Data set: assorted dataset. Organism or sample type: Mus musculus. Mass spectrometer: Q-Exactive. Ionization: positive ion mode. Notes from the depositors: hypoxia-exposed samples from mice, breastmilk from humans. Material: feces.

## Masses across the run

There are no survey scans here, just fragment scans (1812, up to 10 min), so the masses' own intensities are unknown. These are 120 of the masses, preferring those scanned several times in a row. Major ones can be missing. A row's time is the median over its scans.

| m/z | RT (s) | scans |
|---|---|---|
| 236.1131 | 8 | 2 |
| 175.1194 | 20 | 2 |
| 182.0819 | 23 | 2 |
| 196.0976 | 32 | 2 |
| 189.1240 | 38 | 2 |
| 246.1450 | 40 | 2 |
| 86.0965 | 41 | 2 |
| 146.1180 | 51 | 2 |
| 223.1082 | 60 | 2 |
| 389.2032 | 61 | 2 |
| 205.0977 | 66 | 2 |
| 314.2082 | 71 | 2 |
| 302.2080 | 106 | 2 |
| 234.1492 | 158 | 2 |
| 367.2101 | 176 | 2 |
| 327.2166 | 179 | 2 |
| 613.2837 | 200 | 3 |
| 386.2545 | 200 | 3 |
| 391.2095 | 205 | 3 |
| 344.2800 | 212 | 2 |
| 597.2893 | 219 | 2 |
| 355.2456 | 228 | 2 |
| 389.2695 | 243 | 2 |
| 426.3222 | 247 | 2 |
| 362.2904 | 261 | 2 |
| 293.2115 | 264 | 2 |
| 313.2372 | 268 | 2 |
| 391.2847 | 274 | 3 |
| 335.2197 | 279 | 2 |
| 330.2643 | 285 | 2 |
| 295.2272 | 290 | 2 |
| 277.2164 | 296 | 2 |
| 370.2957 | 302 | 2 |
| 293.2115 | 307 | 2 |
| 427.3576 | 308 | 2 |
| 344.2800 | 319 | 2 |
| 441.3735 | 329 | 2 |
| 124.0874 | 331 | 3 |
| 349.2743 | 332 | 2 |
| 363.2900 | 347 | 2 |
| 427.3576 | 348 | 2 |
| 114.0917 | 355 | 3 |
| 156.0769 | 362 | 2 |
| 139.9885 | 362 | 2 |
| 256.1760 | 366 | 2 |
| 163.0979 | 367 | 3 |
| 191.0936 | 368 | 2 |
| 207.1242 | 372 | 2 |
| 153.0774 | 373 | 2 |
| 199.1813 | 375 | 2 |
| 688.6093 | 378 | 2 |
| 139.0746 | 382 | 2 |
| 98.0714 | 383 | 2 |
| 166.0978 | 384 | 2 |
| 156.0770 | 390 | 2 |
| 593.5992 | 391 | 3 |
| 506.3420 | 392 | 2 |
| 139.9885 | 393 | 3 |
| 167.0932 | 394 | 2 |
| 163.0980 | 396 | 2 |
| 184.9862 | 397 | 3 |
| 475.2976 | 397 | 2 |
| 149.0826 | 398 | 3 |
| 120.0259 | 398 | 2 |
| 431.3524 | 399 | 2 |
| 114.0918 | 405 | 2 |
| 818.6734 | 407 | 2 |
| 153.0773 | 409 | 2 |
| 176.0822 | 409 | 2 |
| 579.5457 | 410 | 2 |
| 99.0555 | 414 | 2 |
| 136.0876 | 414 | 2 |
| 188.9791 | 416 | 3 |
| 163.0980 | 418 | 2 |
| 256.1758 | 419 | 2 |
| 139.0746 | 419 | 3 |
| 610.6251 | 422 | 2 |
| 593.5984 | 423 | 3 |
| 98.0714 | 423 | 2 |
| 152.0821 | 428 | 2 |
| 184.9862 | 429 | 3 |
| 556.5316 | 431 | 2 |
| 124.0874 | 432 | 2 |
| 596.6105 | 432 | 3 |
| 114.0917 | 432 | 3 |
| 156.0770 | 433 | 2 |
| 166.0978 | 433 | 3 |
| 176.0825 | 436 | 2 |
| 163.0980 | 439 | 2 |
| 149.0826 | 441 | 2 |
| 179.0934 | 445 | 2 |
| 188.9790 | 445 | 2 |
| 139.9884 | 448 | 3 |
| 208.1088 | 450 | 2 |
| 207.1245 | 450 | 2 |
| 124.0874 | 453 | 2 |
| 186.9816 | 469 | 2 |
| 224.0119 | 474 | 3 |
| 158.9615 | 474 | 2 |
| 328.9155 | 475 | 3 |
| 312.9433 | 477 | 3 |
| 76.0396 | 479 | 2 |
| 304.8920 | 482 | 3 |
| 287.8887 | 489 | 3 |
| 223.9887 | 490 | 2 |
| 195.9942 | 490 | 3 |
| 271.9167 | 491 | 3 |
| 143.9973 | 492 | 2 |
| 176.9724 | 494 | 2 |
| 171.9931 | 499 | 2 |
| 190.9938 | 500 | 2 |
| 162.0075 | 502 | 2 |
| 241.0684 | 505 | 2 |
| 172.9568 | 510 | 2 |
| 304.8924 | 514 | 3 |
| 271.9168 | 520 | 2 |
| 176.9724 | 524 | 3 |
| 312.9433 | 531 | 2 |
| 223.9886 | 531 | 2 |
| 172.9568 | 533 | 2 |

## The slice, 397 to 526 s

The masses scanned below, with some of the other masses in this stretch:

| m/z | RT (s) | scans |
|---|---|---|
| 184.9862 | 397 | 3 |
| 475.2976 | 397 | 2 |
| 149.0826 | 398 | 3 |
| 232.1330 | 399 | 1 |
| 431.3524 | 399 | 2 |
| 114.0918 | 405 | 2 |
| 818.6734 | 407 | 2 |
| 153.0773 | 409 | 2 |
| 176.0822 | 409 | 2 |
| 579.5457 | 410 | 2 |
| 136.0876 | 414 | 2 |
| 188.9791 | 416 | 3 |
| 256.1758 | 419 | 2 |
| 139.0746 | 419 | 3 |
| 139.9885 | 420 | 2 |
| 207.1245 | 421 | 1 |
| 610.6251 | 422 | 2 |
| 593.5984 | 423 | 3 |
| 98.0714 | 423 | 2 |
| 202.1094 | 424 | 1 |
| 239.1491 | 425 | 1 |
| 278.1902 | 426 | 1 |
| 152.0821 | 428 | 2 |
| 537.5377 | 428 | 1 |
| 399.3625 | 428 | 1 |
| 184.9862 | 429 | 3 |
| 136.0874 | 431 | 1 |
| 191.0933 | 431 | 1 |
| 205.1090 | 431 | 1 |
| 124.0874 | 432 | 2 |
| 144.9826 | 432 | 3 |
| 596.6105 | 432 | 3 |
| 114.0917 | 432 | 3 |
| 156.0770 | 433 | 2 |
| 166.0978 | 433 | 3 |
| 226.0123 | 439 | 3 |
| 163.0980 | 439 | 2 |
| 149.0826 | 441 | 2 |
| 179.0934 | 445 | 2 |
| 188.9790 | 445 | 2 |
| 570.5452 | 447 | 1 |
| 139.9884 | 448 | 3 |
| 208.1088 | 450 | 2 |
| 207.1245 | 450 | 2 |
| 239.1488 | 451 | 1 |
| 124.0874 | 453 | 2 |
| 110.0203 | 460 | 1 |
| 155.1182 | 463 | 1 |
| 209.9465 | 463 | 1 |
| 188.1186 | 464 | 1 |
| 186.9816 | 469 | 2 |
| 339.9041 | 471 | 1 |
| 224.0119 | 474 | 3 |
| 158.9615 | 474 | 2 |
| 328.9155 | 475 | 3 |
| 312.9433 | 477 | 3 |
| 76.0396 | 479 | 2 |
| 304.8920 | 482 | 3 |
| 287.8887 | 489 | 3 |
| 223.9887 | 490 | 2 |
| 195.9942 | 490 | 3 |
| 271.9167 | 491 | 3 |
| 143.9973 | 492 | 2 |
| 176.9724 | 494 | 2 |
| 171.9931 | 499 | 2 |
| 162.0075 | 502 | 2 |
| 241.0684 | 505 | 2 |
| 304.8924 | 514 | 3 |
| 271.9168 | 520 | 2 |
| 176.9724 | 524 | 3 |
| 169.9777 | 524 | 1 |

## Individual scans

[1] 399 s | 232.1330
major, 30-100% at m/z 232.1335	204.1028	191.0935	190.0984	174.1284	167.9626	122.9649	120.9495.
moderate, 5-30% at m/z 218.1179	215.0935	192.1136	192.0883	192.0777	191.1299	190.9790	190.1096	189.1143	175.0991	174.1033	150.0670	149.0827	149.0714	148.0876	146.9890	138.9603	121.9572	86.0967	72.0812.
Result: Precursor loses C2H4 to 204.1028. Ion C14H18NO2+, likely [M+H]+ of C14H17NO2; structure open.

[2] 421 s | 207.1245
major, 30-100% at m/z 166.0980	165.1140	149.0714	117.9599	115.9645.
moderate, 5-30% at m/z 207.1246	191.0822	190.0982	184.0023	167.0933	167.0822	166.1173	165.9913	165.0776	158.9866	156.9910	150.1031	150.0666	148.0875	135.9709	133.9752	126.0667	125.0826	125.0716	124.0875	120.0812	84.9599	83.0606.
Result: Precursor loses NH3 to 190.0982, C2H2O to 165.1140, C3H6 to 165.0776. The ion is C10H15N4O+. This ion alone may not settle the call.

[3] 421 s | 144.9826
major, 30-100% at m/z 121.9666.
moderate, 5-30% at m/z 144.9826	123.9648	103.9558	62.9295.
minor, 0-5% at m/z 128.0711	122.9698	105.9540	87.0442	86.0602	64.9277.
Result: Likely inorganic or metal-containing ion.

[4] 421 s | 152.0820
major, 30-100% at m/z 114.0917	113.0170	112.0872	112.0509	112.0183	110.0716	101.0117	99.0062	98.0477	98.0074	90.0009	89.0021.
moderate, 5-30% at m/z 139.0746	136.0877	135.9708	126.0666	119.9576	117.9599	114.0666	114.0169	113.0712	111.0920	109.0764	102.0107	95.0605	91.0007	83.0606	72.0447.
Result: Precursor loses C2H2O to 110.0716, HNCO to 109.0764. Best ion formula, uncertain: C7H10N3O+. Some main peaks are unassigned, so the spectrum may be mixed.

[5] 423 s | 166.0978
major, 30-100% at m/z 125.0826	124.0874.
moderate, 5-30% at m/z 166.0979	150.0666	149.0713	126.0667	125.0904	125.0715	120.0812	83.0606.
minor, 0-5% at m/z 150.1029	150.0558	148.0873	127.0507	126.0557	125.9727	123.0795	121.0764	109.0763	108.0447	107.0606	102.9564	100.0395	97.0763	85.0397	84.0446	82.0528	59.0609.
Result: Precursor loses NH3 to 149.0713, C2H2O to 124.0874. Ion C8H12N3O+, likely [M+H]+ of C8H11N3O; structure open.
Chance of each structure for C8H11N3O [M+H]+: N-(2,5-dimethylpyrimidin-4-yl)acetamide, CC(=O)Nc1nc(C)ncc1C (in silico), p=0.09; CC(=O)Nc1cnc(C)nc1C (in silico), p=0.04; CC(=O)Nc1nc(C)cnc1C (in silico), p=0.04; something else, p=0.83

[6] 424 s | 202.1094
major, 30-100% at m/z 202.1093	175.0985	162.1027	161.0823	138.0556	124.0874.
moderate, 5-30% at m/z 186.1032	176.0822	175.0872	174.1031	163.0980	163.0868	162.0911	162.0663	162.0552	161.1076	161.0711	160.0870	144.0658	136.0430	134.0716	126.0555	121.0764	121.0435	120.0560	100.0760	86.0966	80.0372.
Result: Precursor loses HCN to 175.0985. Best ion formula, uncertain: C10H12N5+. This spectrum alone may not be enough to confirm it.

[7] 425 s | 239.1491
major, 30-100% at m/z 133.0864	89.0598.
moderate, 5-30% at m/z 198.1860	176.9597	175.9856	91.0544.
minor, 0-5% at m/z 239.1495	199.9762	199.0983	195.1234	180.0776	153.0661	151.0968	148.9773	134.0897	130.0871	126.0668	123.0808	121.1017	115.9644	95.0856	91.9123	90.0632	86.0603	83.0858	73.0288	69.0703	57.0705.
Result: Tentatively pentaethylene glycol, OCCOCCOCCOCCOCCO (C10H22O6, [M+H]+).
Chance of each structure for C10H22O6 [M+H]+: pentaethylene glycol, OCCOCCOCCOCCOCCO, p=0.51; something else, p=0.49

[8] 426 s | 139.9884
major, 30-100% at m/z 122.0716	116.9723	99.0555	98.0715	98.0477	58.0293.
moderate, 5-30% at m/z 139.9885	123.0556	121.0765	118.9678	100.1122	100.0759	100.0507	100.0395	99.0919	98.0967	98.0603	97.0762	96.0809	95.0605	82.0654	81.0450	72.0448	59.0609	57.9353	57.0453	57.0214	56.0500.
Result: Unknown.

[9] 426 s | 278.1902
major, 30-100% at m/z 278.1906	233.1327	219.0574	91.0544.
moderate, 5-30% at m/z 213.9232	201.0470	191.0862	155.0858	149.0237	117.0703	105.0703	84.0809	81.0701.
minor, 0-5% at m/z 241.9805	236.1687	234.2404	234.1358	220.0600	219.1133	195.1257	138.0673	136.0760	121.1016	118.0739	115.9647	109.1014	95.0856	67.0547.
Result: Precursor loses C2H7N to 233.1327. The ion is C20H24N+.

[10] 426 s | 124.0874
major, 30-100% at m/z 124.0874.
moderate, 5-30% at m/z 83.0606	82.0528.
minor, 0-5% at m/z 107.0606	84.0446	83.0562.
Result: Ion C6H10N3+, likely [M+H]+ of C6H9N3; structure open.
Chance of each structure for C6H9N3 [M+H]+: Ampyzine, CN(C)c1cnccn1, p=0.11; something else, p=0.89

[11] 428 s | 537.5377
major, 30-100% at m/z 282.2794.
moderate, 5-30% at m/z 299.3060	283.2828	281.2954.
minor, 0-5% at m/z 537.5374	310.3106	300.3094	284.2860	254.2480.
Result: [M+H]+ of C34H68N2O2; a weak lead is N-[2-(hexadecanoylamino)ethyl]hexadecanamide, CCCCCCCCCCCCCCCC(=O)NCCNC(=O)CCCCCCCCCCCCCCC or something close to it.

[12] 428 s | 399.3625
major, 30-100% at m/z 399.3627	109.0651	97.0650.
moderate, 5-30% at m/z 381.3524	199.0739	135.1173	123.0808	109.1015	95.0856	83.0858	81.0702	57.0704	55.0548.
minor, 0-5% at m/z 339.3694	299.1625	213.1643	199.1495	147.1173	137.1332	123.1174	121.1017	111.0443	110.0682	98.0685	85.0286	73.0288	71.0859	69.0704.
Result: Tentatively campest-4-en-3-one, CC(C)C(C)CCC(C)C1CCC2C3CCC4=CC(=O)CCC4(C)C3CCC12C (C28H46O, [M+H]+).
Chance of each structure for C28H46O [M+H]+: campest-4-en-3-one, CC(C)C(C)CCC(C)C1CCC2C3CCC4=CC(=O)CCC4(C)C3CCC12C, p=0.65; CCC(C)CCCC(C)C1CCC2C3CCC4=CC(=O)CCC4(C)C3CCC12C, p=0.03; something else, p=0.32

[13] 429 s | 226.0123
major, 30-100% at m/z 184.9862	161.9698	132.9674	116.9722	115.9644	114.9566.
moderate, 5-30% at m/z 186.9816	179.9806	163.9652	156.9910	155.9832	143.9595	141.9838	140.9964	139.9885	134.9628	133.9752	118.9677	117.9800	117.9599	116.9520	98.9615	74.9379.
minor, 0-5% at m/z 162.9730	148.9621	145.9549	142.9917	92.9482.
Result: Likely inorganic or metal-containing ion.

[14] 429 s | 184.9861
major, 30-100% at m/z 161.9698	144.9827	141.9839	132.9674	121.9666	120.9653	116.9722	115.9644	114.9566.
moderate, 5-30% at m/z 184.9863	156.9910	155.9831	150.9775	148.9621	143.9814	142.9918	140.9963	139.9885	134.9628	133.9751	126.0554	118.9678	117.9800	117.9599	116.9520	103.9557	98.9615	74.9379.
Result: Likely inorganic or metal-containing ion.

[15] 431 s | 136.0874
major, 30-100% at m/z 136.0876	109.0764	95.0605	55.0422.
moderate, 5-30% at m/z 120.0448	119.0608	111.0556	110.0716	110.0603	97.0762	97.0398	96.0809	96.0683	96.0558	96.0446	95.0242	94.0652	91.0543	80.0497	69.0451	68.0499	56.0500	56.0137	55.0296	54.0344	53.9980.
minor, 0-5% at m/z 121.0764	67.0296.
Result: Precursor loses NH3 to 119.0608, HCN to 109.0764. Best ion formula, uncertain: C7H10N3+.

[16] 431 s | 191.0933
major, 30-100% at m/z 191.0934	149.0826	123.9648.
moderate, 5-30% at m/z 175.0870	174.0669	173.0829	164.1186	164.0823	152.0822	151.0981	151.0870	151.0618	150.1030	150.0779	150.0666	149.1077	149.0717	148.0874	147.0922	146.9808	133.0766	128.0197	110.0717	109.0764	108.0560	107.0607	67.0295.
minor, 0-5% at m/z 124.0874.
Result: Precursor loses NH3 to 174.0669, HCN to 164.0823, C2H2O to 149.0826, HNCO to 148.0874. Best ion formula, uncertain: C9H11N4O+.

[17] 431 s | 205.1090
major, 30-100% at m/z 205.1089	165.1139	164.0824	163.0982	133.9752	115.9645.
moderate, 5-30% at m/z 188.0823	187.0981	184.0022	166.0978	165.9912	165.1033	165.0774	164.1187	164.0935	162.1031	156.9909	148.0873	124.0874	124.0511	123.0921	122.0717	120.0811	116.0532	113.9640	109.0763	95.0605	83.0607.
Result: Precursor loses NH3 to 188.0823, H2O to 187.0981, C2H2O to 163.0982, HNCO to 162.1031. By mass alone: 165.1139 C8H13N4+, 164.0935 C7H10N5+, 163.0982 C8H11N4+, 124.0874 C6H10N3+, 122.0717 C6H8N3+.

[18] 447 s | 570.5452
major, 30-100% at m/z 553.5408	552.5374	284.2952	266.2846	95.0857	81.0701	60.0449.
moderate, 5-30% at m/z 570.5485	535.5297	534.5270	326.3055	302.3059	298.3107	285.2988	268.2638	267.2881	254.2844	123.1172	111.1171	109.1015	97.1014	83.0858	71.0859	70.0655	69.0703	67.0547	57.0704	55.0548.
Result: Tentatively the lipid Cer 35:0;O3 (C35H71NO4, [M+H]+).

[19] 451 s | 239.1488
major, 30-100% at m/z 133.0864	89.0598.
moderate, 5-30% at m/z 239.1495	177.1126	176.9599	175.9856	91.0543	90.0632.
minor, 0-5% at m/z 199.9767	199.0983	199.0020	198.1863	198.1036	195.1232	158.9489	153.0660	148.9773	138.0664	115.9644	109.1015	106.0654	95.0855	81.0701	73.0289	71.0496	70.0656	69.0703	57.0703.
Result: [M+H]+ of C10H22O6; a weak lead is pentaethylene glycol, OCCOCCOCCOCCOCCO or something close to it. This scan alone may not settle the call.
Chance of each structure for C10H22O6 [M+H]+: pentaethylene glycol, OCCOCCOCCOCCOCCO, p=0.46; something else, p=0.54

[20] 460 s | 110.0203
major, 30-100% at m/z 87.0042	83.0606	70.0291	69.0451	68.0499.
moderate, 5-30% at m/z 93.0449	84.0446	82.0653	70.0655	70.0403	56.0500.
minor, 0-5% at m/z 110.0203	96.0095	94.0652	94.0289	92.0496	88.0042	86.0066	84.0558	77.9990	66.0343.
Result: By mass alone: 70.0291 C3H4NO+.

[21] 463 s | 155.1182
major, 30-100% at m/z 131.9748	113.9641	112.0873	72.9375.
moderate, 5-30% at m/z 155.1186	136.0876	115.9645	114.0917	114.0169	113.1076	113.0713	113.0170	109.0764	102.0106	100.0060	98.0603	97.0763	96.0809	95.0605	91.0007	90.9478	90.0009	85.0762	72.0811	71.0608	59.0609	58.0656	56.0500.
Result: Precursor loses C2H2O to 113.1076, C2H6O to 109.0764. Best ion formula, uncertain: C8H15N2O+.

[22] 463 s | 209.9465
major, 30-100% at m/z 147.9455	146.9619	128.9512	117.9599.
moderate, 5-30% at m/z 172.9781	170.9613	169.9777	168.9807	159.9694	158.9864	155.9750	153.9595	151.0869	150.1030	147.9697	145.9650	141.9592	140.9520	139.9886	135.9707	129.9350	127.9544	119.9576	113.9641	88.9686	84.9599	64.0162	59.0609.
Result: Likely inorganic or metal-containing ion.

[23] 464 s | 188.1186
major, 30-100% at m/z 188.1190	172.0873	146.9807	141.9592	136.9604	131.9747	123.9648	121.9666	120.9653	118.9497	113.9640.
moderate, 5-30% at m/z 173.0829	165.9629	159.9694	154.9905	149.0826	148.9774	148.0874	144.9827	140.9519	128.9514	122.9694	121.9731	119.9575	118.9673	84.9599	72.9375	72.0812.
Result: Best ion formula, uncertain: C11H14N3+. This spectrum alone may not be enough to confirm it. Some main peaks are unassigned, so the spectrum may be mixed.

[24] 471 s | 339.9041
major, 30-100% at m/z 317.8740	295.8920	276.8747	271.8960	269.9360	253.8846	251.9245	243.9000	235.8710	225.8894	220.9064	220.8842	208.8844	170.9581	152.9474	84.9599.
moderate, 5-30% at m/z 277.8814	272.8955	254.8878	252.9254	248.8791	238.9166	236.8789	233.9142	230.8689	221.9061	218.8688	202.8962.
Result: Likely inorganic or metal-containing ion.

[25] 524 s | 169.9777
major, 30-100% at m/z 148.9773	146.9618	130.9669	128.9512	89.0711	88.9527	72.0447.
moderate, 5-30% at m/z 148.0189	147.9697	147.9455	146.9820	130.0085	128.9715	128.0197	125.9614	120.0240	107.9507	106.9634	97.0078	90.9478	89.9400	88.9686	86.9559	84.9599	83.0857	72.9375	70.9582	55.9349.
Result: Likely inorganic or metal-containing ion.

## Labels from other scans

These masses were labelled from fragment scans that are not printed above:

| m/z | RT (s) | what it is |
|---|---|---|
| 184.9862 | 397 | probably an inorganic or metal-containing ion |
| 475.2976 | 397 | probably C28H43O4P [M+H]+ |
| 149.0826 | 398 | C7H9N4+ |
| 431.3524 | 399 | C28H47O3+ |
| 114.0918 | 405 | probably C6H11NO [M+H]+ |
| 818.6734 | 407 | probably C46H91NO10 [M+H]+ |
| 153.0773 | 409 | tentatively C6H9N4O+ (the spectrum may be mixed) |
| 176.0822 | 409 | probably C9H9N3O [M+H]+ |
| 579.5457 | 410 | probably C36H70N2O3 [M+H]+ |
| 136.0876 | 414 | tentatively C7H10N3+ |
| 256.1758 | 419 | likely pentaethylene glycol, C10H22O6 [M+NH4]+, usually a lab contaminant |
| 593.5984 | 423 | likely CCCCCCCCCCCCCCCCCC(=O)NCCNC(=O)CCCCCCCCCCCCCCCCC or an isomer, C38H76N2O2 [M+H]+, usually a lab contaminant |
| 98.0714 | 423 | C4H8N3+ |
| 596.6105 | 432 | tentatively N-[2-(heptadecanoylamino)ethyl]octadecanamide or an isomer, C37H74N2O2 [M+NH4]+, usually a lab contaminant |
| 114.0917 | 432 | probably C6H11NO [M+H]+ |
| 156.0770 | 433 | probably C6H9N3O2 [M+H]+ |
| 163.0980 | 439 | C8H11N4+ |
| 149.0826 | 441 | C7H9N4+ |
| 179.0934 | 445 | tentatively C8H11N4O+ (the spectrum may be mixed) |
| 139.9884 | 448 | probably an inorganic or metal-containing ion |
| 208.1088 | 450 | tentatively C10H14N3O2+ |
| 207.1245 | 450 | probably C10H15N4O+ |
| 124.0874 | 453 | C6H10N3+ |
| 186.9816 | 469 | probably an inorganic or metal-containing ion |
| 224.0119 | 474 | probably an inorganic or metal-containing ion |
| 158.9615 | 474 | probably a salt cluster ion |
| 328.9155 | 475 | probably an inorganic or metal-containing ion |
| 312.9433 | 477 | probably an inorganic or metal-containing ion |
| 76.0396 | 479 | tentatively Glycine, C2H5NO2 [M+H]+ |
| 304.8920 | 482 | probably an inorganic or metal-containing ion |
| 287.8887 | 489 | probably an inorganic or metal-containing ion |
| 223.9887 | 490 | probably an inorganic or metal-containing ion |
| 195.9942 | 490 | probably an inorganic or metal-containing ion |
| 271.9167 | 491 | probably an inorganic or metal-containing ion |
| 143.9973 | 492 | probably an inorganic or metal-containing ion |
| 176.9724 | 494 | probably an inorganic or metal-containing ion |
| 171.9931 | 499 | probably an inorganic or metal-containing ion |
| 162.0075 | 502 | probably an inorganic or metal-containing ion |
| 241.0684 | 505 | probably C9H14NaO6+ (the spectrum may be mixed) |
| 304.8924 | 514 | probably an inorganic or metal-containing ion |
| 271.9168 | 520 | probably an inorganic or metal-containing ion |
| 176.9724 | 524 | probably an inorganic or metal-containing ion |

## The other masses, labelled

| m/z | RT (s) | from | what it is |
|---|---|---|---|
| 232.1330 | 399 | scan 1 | probably C14H17NO2 [M+H]+ |
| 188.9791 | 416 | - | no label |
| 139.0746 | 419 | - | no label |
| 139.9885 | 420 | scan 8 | no label |
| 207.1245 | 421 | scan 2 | probably C10H15N4O+ |
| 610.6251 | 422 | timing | probably [M+NH4]+ of the molecule that gives 593.5984 (C38H76N2O2), usually a lab contaminant |
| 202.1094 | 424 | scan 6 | tentatively C10H12N5+ |
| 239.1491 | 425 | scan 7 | tentatively pentaethylene glycol, C10H22O6 [M+H]+, usually a lab contaminant |
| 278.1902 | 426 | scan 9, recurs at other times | C20H24N+ (perhaps background, or a peak's tail) |
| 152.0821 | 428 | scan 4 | tentatively C7H10N3O+ (the spectrum may be mixed) |
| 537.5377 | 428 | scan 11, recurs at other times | tentatively N-[2-(hexadecanoylamino)ethyl]hexadecanamide or an isomer, C34H68N2O2 [M+H]+, usually a lab contaminant (perhaps background, or a peak's tail) |
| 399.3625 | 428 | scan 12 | tentatively campest-4-en-3-one, C28H46O [M+H]+ |
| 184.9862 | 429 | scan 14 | probably an inorganic or metal-containing ion |
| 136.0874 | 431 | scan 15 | tentatively C7H10N3+ |
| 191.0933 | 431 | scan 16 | tentatively C9H11N4O+ |
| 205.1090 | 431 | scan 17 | no label |
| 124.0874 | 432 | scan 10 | probably C6H9N3 [M+H]+ |
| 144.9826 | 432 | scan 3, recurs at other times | probably an inorganic or metal-containing ion (perhaps background, or a peak's tail) |
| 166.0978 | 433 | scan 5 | probably C8H11N3O [M+H]+ |
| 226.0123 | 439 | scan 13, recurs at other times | probably an inorganic or metal-containing ion (perhaps background, or a peak's tail) |
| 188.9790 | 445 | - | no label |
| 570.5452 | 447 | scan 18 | tentatively Cer 35:0;O3, C35H71NO4 [M+H]+ |
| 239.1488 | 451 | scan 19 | tentatively pentaethylene glycol or an isomer, C10H22O6 [M+H]+, usually a lab contaminant |
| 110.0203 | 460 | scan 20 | no label |
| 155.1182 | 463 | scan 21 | tentatively C8H15N2O+ |
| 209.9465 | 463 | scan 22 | probably an inorganic or metal-containing ion |
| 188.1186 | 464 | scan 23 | tentatively C11H14N3+ (the spectrum may be mixed) |
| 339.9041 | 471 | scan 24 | probably an inorganic or metal-containing ion |
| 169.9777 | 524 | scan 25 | probably an inorganic or metal-containing ion |

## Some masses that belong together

- At 423 s, 2 masses probably come from one molecule, likely CCCCCCCCCCCCCCCCCC(=O)NCCNC(=O)CCCCCCCCCCCCCCCCC or an isomer (C38H76N2O2), usually a lab contaminant: 593.5984 [M+H]+ and 610.6251 [M+NH4]+.